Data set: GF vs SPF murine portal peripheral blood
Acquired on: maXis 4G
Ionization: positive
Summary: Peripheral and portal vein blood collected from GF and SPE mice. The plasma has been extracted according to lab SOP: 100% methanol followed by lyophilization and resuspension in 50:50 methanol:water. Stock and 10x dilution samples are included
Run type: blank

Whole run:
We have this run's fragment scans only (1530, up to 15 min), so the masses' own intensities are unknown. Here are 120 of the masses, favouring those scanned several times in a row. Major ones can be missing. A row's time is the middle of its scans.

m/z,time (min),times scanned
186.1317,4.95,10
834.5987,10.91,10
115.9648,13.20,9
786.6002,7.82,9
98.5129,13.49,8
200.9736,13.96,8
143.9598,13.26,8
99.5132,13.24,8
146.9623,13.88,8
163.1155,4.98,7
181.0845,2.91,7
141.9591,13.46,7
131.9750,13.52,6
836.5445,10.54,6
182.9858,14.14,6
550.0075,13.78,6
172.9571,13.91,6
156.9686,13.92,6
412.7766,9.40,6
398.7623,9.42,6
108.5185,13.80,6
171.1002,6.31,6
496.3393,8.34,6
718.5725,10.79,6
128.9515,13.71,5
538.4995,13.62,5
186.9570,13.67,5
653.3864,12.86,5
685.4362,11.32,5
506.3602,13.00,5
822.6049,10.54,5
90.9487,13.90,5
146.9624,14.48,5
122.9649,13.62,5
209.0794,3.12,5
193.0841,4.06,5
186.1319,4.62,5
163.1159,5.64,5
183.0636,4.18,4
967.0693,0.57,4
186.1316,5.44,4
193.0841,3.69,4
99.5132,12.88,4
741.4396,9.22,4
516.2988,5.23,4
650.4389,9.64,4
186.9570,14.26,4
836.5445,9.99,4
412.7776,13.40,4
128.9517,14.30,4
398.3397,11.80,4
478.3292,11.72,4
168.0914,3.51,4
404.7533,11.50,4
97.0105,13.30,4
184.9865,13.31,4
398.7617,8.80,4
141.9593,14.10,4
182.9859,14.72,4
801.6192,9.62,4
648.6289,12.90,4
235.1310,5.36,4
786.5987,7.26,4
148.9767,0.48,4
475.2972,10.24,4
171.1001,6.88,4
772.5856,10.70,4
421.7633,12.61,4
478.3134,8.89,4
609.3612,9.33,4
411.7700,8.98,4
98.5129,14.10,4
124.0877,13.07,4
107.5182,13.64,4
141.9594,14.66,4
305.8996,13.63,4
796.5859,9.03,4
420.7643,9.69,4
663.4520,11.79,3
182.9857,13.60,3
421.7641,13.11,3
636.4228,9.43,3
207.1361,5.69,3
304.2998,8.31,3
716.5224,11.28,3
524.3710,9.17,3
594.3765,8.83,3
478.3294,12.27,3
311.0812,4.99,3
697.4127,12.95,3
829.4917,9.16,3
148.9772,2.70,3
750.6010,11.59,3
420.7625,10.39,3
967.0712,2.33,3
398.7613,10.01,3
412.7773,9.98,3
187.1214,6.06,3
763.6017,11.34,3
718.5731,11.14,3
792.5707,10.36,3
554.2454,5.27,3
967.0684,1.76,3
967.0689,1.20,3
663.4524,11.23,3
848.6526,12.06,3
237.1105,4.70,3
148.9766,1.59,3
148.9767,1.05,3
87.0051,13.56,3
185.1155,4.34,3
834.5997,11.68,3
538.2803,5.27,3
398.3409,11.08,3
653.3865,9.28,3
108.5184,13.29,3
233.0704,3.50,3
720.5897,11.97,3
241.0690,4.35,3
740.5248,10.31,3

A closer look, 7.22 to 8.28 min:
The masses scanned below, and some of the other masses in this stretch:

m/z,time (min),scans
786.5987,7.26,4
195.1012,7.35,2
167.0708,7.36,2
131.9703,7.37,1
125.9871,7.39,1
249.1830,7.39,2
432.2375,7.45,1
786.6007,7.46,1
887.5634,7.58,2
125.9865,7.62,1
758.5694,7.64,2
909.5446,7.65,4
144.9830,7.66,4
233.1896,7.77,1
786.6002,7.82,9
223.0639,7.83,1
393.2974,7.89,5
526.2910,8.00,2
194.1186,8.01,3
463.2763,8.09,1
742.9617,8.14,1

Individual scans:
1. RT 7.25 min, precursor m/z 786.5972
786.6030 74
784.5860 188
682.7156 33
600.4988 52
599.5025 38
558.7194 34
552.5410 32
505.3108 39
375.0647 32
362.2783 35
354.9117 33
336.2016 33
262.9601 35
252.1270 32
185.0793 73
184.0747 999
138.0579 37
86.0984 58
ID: PC 36:2, C44H84NO8P, [M+H]+; phosphatidylcholine by its class-specific fragments. Only the total of carbons and double bonds is known.

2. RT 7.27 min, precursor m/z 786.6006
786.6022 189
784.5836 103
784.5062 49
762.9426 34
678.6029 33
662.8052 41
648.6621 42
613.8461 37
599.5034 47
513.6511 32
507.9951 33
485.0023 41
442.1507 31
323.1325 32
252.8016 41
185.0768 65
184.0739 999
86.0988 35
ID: Lipid: PC 36:2 (C44H84NO8P, [M+H]+). Sum composition; the individual chains are not resolved.

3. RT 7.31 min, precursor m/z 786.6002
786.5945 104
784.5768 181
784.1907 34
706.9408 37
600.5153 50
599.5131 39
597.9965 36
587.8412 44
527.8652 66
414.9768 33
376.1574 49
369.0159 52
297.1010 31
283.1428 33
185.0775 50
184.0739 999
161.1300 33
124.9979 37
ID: PC 36:2, C44H84NO8P, [M+H]+; phosphatidylcholine by its class-specific fragments. Only the total of carbons and double bonds is known.

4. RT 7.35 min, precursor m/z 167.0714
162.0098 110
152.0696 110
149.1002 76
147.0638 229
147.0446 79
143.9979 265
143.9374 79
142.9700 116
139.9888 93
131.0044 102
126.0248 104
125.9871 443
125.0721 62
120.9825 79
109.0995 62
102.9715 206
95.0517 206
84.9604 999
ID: Ion formula probably C9H11O3+. Possibly formed in the source. Much of the strong signal is not assigned to this ion.

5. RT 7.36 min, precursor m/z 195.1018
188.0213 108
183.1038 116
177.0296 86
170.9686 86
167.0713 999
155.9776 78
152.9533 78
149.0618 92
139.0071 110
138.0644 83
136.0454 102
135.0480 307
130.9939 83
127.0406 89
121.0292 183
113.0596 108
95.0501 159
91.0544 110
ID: C11H15O3+; most likely C11H14O3 as [M+H]+. No structure assigned.
Chance of each structure for C11H14O3 [M+H]+:
Butyl paraben, CCCCOC(=O)c1ccc(O)cc1 16%
something else 84%

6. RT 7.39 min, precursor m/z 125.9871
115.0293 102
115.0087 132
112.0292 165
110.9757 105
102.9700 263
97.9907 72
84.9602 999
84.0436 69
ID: Ion formula probably C3H6Cl2N+. A better scan would help confirm this.

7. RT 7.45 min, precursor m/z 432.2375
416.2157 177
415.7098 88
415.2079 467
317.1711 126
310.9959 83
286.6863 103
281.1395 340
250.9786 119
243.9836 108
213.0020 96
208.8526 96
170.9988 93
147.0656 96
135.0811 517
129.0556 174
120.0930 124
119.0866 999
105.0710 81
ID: Ion formula probably C24H34NO6+.

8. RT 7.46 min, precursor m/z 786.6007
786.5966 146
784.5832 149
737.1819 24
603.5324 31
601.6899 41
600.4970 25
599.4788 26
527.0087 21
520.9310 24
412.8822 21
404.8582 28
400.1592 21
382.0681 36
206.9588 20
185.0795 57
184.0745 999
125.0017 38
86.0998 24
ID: PC 36:2, C44H84NO8P, [M+H]+; phosphatidylcholine by its class-specific fragments. Only the total of carbons and double bonds is known.

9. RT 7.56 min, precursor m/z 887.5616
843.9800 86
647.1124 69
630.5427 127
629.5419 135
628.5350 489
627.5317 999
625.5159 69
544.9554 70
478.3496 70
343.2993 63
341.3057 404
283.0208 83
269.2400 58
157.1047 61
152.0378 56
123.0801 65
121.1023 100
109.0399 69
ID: Ion formula probably C47H84O13P+.

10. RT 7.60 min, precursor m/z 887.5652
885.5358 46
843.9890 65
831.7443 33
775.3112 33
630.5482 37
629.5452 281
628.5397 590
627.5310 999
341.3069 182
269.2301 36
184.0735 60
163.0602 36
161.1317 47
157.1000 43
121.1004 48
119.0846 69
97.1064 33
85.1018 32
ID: C47H84O13P+; most likely C47H83O13P as [M+H]+. No structure assigned. Class: Glycerophospholipids.

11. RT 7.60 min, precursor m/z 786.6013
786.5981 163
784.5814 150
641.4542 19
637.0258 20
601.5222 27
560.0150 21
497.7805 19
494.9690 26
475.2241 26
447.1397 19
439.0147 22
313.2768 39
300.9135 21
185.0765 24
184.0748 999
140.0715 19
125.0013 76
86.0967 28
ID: Level 3: PC 36:2 | C44H84NO8P | [M+H]+. Sum composition; the individual chains are not resolved.

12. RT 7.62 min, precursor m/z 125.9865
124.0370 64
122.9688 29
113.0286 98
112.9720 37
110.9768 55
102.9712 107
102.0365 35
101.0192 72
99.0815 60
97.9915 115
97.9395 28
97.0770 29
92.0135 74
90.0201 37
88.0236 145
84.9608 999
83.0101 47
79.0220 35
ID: Likely inorganic or metal-containing ion.

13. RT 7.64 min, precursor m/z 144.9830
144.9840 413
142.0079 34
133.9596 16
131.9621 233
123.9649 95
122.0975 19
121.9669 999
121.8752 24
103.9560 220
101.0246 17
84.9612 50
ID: Likely inorganic or metal-containing ion.

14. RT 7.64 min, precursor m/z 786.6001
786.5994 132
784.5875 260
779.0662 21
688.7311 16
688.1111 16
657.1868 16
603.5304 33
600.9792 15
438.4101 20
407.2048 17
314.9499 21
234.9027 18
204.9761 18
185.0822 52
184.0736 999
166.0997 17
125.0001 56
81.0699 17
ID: Fragments are those of a phosphatidylcholine. Mass fits PC 36:2, C44H84NO8P, as [M+H]+.

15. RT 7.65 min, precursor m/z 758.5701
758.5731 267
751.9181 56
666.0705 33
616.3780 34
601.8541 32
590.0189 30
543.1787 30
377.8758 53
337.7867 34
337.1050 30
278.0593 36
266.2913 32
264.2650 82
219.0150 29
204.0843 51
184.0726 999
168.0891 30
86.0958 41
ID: The ion is C42H81NO8P+.

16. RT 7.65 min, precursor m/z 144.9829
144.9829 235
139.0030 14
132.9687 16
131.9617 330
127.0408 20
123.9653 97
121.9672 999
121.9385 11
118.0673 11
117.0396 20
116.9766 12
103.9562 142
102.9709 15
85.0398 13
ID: Probably not a sample metabolite as such: chromium adduct ion, CrC2H7NO3+. A better scan would help confirm this.

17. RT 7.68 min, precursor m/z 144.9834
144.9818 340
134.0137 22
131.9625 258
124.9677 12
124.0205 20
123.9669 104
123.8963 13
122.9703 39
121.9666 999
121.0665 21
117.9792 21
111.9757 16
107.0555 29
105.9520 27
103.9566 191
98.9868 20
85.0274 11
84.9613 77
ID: Probably not a sample metabolite as such: chromium adduct ion, CrC2H7NO3+.

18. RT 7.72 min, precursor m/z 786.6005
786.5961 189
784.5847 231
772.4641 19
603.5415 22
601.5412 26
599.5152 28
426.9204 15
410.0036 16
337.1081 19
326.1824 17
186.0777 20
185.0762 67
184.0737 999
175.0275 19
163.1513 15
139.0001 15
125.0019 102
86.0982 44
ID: [M+H]+ of PC 36:2, C44H84NO8P (rule-based lipid annotation). Sum composition; the individual chains are not resolved.

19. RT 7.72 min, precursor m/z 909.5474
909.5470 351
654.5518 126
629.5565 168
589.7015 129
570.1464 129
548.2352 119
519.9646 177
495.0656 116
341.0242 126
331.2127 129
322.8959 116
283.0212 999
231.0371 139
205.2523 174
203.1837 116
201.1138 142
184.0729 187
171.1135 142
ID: C47H83NaO13P+; most likely C47H83O13P as [M+Na]+. No structure assigned.

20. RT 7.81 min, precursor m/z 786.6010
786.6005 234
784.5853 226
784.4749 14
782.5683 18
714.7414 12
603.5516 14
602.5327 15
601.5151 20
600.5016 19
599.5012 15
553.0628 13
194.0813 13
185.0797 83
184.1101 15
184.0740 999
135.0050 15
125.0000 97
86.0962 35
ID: Fragments are those of a phosphatidylcholine. Mass fits PC 36:2, C44H84NO8P, as [M+H]+.

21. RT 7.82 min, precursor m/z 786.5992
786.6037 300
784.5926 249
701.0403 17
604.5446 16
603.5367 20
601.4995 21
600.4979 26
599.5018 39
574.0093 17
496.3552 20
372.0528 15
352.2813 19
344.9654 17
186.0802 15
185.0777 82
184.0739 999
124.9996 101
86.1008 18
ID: Level 3: PC 36:2 | C44H84NO8P | [M+H]+.

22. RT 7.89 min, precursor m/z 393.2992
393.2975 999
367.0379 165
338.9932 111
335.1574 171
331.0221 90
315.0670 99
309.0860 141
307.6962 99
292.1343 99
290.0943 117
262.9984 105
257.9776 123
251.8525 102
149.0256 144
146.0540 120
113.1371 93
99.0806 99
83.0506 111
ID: Ion formula probably C22H42NaO4+. Another ion of the same compound would help confirm this.

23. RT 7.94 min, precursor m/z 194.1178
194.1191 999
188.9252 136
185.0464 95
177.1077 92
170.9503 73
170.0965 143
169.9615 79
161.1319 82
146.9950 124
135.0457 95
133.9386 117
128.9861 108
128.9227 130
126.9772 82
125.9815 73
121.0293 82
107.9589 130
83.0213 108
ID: Ion formula probably C11H16NO2+.

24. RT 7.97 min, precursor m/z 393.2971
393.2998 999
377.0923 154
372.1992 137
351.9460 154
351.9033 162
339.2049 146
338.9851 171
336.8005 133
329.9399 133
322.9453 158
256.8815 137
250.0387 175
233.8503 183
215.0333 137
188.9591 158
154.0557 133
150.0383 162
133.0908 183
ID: Ion formula probably C22H42NaO4+. Another ion of the same compound would help confirm this. Much of the strong signal is not assigned to this ion.

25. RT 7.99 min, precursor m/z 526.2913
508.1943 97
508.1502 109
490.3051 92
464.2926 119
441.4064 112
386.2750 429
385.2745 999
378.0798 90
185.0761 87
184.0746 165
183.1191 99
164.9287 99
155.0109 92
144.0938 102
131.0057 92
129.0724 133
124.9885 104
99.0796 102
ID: Ion formula probably C27H45NO7P+.

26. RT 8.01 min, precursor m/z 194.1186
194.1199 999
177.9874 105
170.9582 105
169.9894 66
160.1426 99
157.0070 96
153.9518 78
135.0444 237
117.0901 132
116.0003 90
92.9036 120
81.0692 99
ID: Ion formula probably C11H16NO2+. A better scan would help confirm this.

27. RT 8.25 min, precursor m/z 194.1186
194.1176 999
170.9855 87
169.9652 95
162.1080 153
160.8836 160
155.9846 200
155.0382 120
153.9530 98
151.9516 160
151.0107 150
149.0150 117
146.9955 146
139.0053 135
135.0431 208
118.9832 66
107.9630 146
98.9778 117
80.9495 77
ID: Ion formula probably C11H16NO2+. A better scan would help confirm this.

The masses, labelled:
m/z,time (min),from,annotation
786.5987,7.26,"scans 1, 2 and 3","PC 36:2, C44H84NO8P [M+H]+"
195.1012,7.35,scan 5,probably C11H14O3 [M+H]+
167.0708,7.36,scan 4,tentatively C9H11O3+ (the spectrum may be mixed)
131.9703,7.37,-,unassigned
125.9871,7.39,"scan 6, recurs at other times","tentatively C3H6Cl2N+ (perhaps background, or a peak's tail)"
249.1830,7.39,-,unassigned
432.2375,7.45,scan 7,tentatively C24H34NO6+
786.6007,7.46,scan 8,"PC 36:2, C44H84NO8P [M+H]+"
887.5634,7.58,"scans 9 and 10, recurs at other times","probably C47H83O13P [M+H]+ (perhaps background, or a peak's tail)"
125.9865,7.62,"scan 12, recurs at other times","probably an inorganic or metal-containing ion (perhaps background, or a peak's tail)"
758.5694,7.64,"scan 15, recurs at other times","probably C42H81NO8P+ (perhaps background, or a peak's tail)"
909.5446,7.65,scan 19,probably C47H83O13P [M+Na]+
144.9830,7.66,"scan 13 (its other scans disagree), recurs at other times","probably an inorganic or metal-containing ion (perhaps background, or a peak's tail)"
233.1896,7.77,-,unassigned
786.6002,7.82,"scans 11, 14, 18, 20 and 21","PC 36:2, C44H84NO8P [M+H]+"
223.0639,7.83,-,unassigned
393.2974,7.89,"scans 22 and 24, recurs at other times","tentatively C22H42NaO4+ (perhaps background, or a peak's tail)"
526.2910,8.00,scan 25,tentatively C27H45NO7P+
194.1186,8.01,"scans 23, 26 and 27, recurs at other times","tentatively C11H16NO2+ (perhaps background, or a peak's tail)"
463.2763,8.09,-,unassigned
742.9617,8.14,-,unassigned